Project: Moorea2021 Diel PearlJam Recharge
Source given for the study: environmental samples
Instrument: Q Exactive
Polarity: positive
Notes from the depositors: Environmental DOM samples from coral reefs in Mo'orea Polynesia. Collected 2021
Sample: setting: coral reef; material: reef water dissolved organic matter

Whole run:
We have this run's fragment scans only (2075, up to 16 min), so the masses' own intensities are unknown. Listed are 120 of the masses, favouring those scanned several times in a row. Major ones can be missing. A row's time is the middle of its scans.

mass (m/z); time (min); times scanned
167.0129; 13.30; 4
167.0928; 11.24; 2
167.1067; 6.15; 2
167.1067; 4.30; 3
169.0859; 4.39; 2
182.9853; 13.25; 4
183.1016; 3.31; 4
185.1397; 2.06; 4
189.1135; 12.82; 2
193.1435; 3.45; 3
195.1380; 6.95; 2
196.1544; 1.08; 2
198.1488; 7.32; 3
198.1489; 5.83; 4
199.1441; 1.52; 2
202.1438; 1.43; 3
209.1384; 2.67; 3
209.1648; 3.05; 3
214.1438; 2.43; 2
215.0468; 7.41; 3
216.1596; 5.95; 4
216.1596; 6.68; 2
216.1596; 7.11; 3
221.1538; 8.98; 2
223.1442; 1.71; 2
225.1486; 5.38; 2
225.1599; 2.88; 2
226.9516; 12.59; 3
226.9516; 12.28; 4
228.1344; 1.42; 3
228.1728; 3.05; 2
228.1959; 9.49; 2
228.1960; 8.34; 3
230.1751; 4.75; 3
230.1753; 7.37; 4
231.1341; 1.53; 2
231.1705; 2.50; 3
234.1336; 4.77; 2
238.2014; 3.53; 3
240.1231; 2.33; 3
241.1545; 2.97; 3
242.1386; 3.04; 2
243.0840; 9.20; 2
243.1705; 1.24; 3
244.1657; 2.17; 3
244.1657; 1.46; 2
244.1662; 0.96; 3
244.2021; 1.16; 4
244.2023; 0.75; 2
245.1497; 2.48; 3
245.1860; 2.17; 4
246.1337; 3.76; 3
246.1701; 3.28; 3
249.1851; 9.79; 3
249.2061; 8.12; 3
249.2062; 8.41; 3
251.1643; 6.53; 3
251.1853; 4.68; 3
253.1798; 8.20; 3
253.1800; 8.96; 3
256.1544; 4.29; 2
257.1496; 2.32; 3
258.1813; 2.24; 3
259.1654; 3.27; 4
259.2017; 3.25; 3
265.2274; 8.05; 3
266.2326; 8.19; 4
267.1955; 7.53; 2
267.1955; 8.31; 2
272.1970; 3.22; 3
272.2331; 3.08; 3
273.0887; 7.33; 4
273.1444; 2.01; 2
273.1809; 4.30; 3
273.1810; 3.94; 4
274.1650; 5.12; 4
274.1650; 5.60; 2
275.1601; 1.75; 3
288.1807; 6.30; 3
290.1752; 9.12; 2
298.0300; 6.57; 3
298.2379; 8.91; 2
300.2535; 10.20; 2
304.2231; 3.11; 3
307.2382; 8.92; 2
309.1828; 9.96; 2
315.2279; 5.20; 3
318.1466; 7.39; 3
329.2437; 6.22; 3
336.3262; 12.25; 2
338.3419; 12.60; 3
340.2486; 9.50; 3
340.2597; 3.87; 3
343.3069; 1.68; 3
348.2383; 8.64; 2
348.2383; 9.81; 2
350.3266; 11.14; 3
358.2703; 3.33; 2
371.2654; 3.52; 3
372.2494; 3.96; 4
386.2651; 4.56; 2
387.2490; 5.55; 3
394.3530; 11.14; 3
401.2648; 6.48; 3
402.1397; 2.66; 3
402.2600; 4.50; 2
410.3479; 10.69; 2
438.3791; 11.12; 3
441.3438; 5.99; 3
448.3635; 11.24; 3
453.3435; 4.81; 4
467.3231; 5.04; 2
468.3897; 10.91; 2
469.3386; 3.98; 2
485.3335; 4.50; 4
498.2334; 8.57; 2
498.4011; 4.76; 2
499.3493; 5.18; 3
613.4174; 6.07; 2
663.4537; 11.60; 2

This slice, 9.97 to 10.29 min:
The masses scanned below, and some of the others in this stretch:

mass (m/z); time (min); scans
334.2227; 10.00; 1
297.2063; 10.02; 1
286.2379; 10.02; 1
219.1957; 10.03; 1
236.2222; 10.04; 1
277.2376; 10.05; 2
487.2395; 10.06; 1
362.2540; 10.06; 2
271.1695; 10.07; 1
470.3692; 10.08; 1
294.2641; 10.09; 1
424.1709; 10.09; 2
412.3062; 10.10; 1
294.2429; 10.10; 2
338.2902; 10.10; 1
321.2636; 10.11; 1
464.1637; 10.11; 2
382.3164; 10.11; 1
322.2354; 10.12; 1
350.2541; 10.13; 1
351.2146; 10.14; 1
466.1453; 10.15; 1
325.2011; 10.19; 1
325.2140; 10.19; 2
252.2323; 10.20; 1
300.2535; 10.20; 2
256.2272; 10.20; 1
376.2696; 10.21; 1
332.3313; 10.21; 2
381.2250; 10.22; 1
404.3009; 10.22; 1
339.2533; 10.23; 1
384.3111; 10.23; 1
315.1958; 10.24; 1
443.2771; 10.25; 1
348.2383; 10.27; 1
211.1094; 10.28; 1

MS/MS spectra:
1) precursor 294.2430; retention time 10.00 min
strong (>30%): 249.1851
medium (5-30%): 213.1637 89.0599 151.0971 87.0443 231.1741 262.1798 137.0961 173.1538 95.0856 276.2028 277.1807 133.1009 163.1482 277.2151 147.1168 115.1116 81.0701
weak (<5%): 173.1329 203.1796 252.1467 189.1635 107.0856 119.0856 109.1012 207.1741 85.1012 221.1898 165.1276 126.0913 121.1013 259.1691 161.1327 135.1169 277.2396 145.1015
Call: Composition C18H32NO2+; not identified further. Confidence 1.00.
Peak assignments: 249.1851 C16H25O2+ (C2H7N lost) | 231.1741 C16H23O+ | 213.1637 C16H21+ | 203.1796 C15H23+ (C3H9NO2 lost) | 189.1635 C14H21+ | 173.1538 C10H21O2+ | 163.1482 C12H19+ | 147.1168 C11H15+ | 137.0961 C9H13O+ | 133.1009 C10H13+ | 119.0856 C9H11+ | 115.1116 C7H15O+ | 109.1012 C8H13+ | 107.0856 C8H11+ | 95.0856 C7H11+ | 87.0443 C4H7O2+ | 81.0701 C6H9+

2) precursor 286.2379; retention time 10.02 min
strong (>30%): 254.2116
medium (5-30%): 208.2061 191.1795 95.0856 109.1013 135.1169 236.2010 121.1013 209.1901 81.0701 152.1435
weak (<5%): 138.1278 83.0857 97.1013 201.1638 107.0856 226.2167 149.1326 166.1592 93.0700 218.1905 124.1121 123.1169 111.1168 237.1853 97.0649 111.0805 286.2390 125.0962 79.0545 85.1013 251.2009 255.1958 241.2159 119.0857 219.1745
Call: Composition C16H32NO3+; not identified further. Confidence 1.00.
Peak assignments: 286.2390 precursor | 254.2116 C15H28NO2+ (CH4O lost) | 236.2010 C15H26NO+ | 209.1901 C14H25O+ (C2H7NO2 lost) | 208.2061 C14H26N+ (C2H6O3 lost) | 191.1795 C14H23+ | 152.1435 C10H18N+ | 138.1278 C9H16N+ | 135.1169 C10H15+ | 121.1013 C9H13+ | 109.1013 C8H13+ | 95.0856 C7H11+ | 83.0857 C6H11+ | 81.0701 C6H9+

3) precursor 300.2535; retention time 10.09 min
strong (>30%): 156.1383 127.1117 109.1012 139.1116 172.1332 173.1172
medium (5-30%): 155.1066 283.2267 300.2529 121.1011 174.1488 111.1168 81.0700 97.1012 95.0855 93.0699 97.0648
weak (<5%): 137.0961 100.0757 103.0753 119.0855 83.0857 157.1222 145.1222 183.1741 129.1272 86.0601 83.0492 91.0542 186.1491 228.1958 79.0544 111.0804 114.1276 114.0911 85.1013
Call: Composition C17H34NO3+; not identified further. Confidence 0.99.
Peak assignments: 300.2529 precursor | 283.2267 C17H31O3+ (NH3 lost) | 174.1488 C9H20NO2+ | 173.1172 C9H17O3+ | 172.1332 C9H18NO2+ | 156.1383 C9H18NO+ | 155.1066 C9H15O2+ | 139.1116 C9H15O+ | 137.0961 C9H13O+ | 127.1117 C8H15O+ | 121.1011 C9H13+ | 111.1168 C8H15+ | 109.1012 C8H13+ | 103.0753 C5H11O2+ | 100.0757 C5H10NO+ | 97.1012 C7H13+ | 97.0648 C6H9O+ | 95.0855 C7H11+ | 93.0699 C7H9+ | 81.0700 C6H9+

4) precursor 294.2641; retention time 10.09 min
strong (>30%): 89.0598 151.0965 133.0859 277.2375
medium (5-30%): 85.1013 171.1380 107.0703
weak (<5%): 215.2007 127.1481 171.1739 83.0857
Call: C15H36NO4+; most likely C15H32O4 as [M+NH4]+. No structure assigned. Confidence 0.99. Class: Organooxygen compounds.
Structure candidates for C15H32O4 [M+NH4]+, most likely first: 2-[2-(2-nonoxyethoxy)ethoxy]ethanol, CCCCCCCCCOCCOCCOCCO (0.45) | 2-[2-[2-(7-methyloctoxy)ethoxy]ethoxy]ethanol, CC(C)CCCCCCOCCOCCOCCO (0.04) | not listed (0.51)
Peak assignments: 277.2375 C15H33O4+ (NH3 lost) | 151.0965 C6H15O4+ | 107.0703 C4H11O3+ | 85.1013 C6H13+

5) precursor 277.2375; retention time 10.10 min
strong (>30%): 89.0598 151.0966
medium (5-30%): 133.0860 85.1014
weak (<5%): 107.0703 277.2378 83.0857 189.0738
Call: Elutes with scan 4, and together they fit one molecule, C15H32O4, as [M+NH4]+ there and [M+H]+ here. That would make the ion C15H33O4+.
Peak assignments: 277.2378 precursor | 151.0966 C6H15O4+ | 107.0703 C4H11O3+ | 85.1014 C6H13+

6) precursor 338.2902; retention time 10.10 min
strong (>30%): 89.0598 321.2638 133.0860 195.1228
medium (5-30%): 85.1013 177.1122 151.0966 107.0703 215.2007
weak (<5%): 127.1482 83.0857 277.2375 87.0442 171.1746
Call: C17H40NO5+; most likely C17H36O5 as [M+NH4]+. No structure assigned. Confidence 1.00.
Structure candidates for C17H36O5 [M+NH4]+, most likely first: 2-[2-[2-(2-nonoxyethoxy)ethoxy]ethoxy]ethanol, CCCCCCCCCOCCOCCOCCOCCO (0.34) | 2-[2-[2-[2-(7-methyloctoxy)ethoxy]ethoxy]ethoxy]ethanol, CC(C)CCCCCCOCCOCCOCCOCCO (0.06) | not listed (0.60)
Peak assignments: 321.2638 C17H37O5+ (NH3 lost) | 195.1228 C8H19O5+ | 151.0966 C6H15O4+ | 107.0703 C4H11O3+ | 85.1013 C6H13+

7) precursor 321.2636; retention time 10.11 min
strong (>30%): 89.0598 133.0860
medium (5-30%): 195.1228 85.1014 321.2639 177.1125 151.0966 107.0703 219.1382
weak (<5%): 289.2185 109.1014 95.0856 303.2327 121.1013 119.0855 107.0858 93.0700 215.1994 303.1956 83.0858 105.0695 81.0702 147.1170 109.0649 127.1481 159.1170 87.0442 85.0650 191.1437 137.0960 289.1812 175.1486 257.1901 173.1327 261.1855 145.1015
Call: Appears at about the same time as scan 6, and together they fit one molecule, C17H36O5, as [M+NH4]+ there and [M+H]+ here. [M+H]+ of C17H36O5; a weak lead is 2-[2-[2-(2-nonoxyethoxy)ethoxy]ethoxy]ethanol, CCCCCCCCCOCCOCCOCCOCCO or something close to it. Confidence 0.51.
Structure candidates for C17H36O5 [M+H]+, most likely first: 2-[2-[2-(2-nonoxyethoxy)ethoxy]ethoxy]ethanol, CCCCCCCCCOCCOCCOCCOCCO (0.20) | not listed (0.80)
Peak assignments: 321.2639 precursor | 195.1228 C8H19O5+ | 151.0966 C6H15O4+ | 107.0703 C4H11O3+ | 85.1014 C6H13+

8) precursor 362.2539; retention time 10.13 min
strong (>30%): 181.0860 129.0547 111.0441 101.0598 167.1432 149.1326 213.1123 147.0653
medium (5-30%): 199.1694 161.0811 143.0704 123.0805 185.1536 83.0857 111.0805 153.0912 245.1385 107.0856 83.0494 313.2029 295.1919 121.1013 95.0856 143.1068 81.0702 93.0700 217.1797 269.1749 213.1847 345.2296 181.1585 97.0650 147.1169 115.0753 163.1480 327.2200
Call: C18H36NO6+; most likely C18H32O6 as [M+NH4]+. No structure assigned. Confidence 0.96.
Peak assignments: 269.1749 C15H25O4+ | 245.1385 C12H21O5+ | 217.1797 C12H25O3+ | 213.1847 C13H25O2+ | 199.1694 C12H23O2+ | 185.1536 C11H21O2+ | 181.1585 C12H21O+ | 181.0860 C10H13O3+ | 167.1432 C11H19O+ | 163.1480 C12H19+ | 161.0811 C7H13O4+ | 153.0912 C9H13O2+ | 149.1326 C11H17+ | 147.1169 C11H15+ | 147.0653 C6H11O4+ | 143.1068 C8H15O2+ | 143.0704 C7H11O3+ | 129.0547 C6H9O3+ | 123.0805 C8H11O+ | 121.1013 C9H13+ | 115.0753 C6H11O2+ | 111.0805 C7H11O+ | 111.0441 C6H7O2+ | 107.0856 C8H11+ | 101.0598 C5H9O2+ | 97.0650 C6H9O+ | 95.0856 C7H11+ | 93.0700 C7H9+ | 83.0857 C6H11+ | 83.0494 C5H7O+ | 81.0702 C6H9+

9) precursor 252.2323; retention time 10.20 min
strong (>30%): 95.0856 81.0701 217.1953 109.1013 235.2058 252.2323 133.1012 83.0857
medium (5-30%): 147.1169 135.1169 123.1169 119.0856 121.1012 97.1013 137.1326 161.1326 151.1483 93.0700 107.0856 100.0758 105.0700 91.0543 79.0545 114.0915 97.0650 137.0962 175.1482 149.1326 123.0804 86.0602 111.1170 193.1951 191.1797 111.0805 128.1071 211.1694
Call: Tentatively the lipid FA 16:2 amide (C16H29NO, [M+H]+). Confidence 0.53.
Peak assignments: 252.2323 precursor | 235.2058 C16H27O+ (NH3 lost) | 217.1953 C16H25+ (H2O + NH3 lost) | 193.1951 C14H25+ (C2H5NO lost) | 191.1797 C14H23+ (C2H7NO lost) | 175.1482 C13H19+ | 151.1483 C11H19+ | 149.1326 C11H17+ | 137.1326 C10H17+ | 137.0962 C9H13O+ | 135.1169 C10H15+ | 133.1012 C10H13+ | 128.1071 C7H14NO+ | 123.1169 C9H15+ | 123.0804 C8H11O+ | 121.1012 C9H13+ | 119.0856 C9H11+ | 114.0915 C6H12NO+ | 111.1170 C8H15+ | 111.0805 C7H11O+ | 109.1013 C8H13+ | 107.0856 C8H11+ | 105.0700 C8H9+ | 100.0758 C5H10NO+ | 97.1013 C7H13+ | 97.0650 C6H9O+ | 95.0856 C7H11+ | 93.0700 C7H9+ | 91.0543 C7H7+ | 86.0602 C4H8NO+ | 83.0857 C6H11+ | 81.0701 C6H9+ | 79.0545 C6H7+

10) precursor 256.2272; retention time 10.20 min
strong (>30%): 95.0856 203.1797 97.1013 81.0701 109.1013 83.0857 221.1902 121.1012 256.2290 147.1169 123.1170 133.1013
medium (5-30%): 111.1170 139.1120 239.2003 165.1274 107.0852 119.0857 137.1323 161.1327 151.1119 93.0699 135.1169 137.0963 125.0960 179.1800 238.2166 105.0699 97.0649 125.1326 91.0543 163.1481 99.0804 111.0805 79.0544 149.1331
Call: Composition C15H30NO2+; not identified further. Confidence 0.99.
Peak assignments: 256.2290 precursor | 239.2003 C15H27O2+ (NH3 lost) | 238.2166 C15H28NO+ (H2O lost) | 221.1902 C15H25O+ (H2O + NH3 lost) | 203.1797 C15H23+ (2 H2O + NH3 lost) | 179.1800 C13H23+ (C2H7NO2 lost) | 163.1481 C12H19+ | 161.1327 C12H17+ | 139.1120 C9H15O+ | 137.1323 C10H17+ | 137.0963 C9H13O+ | 135.1169 C10H15+ | 133.1013 C10H13+ | 125.1326 C9H17+ | 125.0960 C8H13O+ | 123.1170 C9H15+ | 121.1012 C9H13+ | 119.0857 C9H11+ | 111.1170 C8H15+ | 111.0805 C7H11O+ | 109.1013 C8H13+ | 107.0852 C8H11+ | 105.0699 C8H9+ | 99.0804 C6H11O+ | 97.1013 C7H13+ | 97.0649 C6H9O+ | 95.0856 C7H11+ | 93.0699 C7H9+ | 91.0543 C7H7+ | 83.0857 C6H11+ | 81.0701 C6H9+ | 79.0544 C6H7+

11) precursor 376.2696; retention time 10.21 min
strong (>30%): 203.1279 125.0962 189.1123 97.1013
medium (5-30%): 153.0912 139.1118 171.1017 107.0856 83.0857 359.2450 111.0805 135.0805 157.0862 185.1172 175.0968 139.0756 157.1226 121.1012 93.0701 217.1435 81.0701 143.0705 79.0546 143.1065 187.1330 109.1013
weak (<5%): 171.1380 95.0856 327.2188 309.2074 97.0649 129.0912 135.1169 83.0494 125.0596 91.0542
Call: C19H38NO6+; most likely C19H34O6 as [M+NH4]+. No structure assigned. Confidence 0.87.
Peak assignments: 217.1435 C11H21O4+ | 203.1279 C10H19O4+ | 189.1123 C9H17O4+ | 187.1330 C10H19O3+ | 185.1172 C10H17O3+ | 175.0968 C8H15O4+ | 171.1380 C10H19O2+ | 171.1017 C9H15O3+ | 157.1226 C9H17O2+ | 157.0862 C8H13O3+ | 153.0912 C9H13O2+ | 143.1065 C8H15O2+ | 143.0705 C7H11O3+ | 139.1118 C9H15O+ | 139.0756 C8H11O2+ | 135.0805 C9H11O+ | 125.0962 C8H13O+ | 121.1012 C9H13+ | 111.0805 C7H11O+ | 109.1013 C8H13+ | 107.0856 C8H11+ | 97.1013 C7H13+ | 95.0856 C7H11+ | 93.0701 C7H9+ | 83.0857 C6H11+ | 81.0701 C6H9+ | 79.0546 C6H7+

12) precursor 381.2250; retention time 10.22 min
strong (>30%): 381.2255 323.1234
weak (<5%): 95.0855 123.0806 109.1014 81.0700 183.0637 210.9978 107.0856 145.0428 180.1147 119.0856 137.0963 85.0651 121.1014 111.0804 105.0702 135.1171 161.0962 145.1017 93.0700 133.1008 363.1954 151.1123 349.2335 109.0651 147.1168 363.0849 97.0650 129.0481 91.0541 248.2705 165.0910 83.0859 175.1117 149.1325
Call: Comes out with scan 11, and the two masses fit one molecule, C19H34O6, as [M+NH4]+ there and [M+Na]+ here. The ion is then C19H34NaO6+.

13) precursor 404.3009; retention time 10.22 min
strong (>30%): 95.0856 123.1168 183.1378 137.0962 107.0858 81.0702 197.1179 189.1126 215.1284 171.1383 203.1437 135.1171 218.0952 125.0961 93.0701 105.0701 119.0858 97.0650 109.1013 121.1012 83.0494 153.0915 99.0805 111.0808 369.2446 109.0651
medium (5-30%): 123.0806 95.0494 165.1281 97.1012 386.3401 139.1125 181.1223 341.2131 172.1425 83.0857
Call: Best ion formula, uncertain: C21H42NO6+. This scan alone may not settle the call. Confidence 0.80.
Peak assignments: 215.1284 C11H19O4+ | 203.1437 C14H19O+ | 197.1179 C11H17O3+ | 189.1126 C9H17O4+ | 183.1378 C11H19O2+ | 181.1223 C11H17O2+ | 171.1383 C10H19O2+ | 165.1281 C11H17O+ | 153.0915 C9H13O2+ | 139.1125 C9H15O+ | 137.0962 C9H13O+ | 135.1171 C10H15+ | 125.0961 C8H13O+ | 123.1168 C9H15+ | 123.0806 C8H11O+ | 121.1012 C9H13+ | 119.0858 C9H11+ | 111.0808 C7H11O+ | 109.1013 C8H13+ | 109.0651 C7H9O+ | 107.0858 C8H11+ | 105.0701 C8H9+ | 99.0805 C6H11O+ | 97.1012 C7H13+ | 97.0650 C6H9O+ | 95.0856 C7H11+ | 95.0494 C6H7O+ | 93.0701 C7H9+ | 83.0857 C6H11+ | 83.0494 C5H7O+ | 81.0702 C6H9+

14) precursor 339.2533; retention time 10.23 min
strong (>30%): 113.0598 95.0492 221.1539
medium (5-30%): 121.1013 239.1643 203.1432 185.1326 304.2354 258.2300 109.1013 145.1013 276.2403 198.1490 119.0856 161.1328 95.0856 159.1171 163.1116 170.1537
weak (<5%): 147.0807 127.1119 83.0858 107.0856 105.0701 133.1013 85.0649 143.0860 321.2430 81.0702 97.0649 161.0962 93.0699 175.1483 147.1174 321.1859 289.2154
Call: C20H35O4+; most likely C20H34O4 as [M+H]+. No structure assigned. Confidence 0.87.
Peak assignments: 239.1643 C14H23O3+ | 221.1539 C14H21O2+ | 185.1326 C14H17+ | 163.1116 C11H15O+ | 161.1328 C12H17+ | 159.1171 C12H15+ | 147.0807 C10H11O+ | 145.1013 C11H13+ | 127.1119 C8H15O+ | 121.1013 C9H13+ | 119.0856 C9H11+ | 113.0598 C6H9O2+ | 109.1013 C8H13+ | 95.0856 C7H11+ | 95.0492 C6H7O+

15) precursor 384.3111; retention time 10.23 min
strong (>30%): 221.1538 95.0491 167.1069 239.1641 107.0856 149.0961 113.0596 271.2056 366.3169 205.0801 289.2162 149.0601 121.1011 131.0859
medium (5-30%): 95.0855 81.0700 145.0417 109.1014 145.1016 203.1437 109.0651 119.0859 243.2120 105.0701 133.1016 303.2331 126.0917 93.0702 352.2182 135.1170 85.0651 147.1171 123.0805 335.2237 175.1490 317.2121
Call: Candidate ion formulas, none certain: C22H42NO4+ 0.78. If right, neutral C22H41NO4, [M+H]+. Assuming C22H42NO4+: assigned product ions: 303.2331 C20H31O2+, 289.2162 C19H29O2+, 271.2056 C19H27O+, 239.1641 C14H23O3+, 203.1437 C14H19O+, 175.1490 C13H19+, 167.1069 C10H15O2+, 149.0961 C10H13O+, 149.0601 C9H9O2+, 147.1171 C11H15+, 145.1016 C11H13+, 135.1170 C10H15+, 133.1016 C10H13+, 131.0859 C10H11+, 126.0917 C7H12NO+, 123.0805 C8H11O+, 121.1011 C9H13+, 119.0859 C9H11+, 113.0596 C6H9O2+, 109.1014 C8H13+, 109.0651 C7H9O+, 107.0856 C8H11+, 105.0701 C8H9+, 95.0855 C7H11+, 95.0491 C6H7O+, 93.0702 C7H9+, 85.0651 C5H9O+, 81.0700 C6H9+.

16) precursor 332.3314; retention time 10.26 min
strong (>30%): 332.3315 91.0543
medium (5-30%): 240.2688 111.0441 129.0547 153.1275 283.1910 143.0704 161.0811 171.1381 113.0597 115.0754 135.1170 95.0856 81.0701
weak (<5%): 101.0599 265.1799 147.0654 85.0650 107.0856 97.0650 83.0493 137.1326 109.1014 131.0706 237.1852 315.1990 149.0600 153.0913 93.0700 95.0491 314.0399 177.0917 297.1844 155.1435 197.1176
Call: Composition C23H42N+; not identified further.

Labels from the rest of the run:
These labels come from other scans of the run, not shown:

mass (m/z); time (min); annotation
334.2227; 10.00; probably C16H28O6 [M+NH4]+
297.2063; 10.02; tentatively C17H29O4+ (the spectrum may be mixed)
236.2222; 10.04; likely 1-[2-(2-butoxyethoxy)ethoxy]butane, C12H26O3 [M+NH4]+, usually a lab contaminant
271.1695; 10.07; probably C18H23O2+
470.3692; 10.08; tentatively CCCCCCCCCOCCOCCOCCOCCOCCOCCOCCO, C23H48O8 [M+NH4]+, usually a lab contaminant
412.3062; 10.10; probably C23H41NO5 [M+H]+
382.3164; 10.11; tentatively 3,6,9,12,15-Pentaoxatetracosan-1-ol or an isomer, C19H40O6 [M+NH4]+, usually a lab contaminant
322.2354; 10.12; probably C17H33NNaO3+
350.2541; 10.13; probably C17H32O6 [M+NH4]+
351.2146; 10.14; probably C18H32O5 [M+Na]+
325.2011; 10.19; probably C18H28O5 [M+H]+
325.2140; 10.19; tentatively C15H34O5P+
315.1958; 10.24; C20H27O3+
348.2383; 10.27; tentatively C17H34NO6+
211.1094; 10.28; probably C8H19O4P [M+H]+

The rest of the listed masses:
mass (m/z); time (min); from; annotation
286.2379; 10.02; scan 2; C16H32NO3+
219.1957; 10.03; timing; probably [M+H]+ of the molecule that gives 236.2222 (likely 1-[2-(2-butoxyethoxy)ethoxy]butane), usually a lab contaminant
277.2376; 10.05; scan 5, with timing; probably [M+H]+ of the molecule that gives 294.2641 (C15H32O4)
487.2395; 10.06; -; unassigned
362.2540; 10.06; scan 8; probably C18H32O6 [M+NH4]+
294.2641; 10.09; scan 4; probably C15H32O4 [M+NH4]+
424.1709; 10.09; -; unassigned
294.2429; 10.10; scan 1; C18H32NO2+
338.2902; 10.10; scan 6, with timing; probably [M+NH4]+ of the molecule that gives 321.2636 (C17H36O5), usually a lab contaminant
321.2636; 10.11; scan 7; tentatively 2-[2-[2-(2-nonoxyethoxy)ethoxy]ethoxy]ethanol or an isomer, C17H36O5 [M+H]+, usually a lab contaminant
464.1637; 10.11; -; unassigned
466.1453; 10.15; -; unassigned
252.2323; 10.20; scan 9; tentatively FA 16:2 amide, C16H29NO [M+H]+
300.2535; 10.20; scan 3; C17H34NO3+
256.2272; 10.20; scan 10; C15H30NO2+
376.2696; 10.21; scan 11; probably C19H34O6 [M+NH4]+
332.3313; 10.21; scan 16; probably C23H42N+
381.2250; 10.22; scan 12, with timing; probably [M+Na]+ of the molecule that gives 376.2696 (C19H34O6)
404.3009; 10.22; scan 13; tentatively C21H42NO6+
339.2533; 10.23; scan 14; probably C20H34O4 [M+H]+
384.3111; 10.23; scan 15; unassigned
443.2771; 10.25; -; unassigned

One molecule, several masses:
- At 10.04 min, 2 masses probably come from one molecule, likely 1-[2-(2-butoxyethoxy)ethoxy]butane (C12H26O3), usually a lab contaminant: 236.2222 [M+NH4]+ and 219.1957 [M+H]+.
- At 10.09 min, 2 masses probably come from one molecule, C15H32O4: 294.2641 [M+NH4]+ and 277.2376 [M+H]+.
- At 10.11 min, 2 masses probably come from one molecule, tentatively 2-[2-[2-(2-nonoxyethoxy)ethoxy]ethoxy]ethanol or an isomer (C17H36O5), usually a lab contaminant: 321.2636 [M+H]+ and 338.2902 [M+NH4]+.
- At 10.21 min, 2 masses probably come from one molecule, C19H34O6: 376.2696 [M+NH4]+ and 381.2250 [M+Na]+.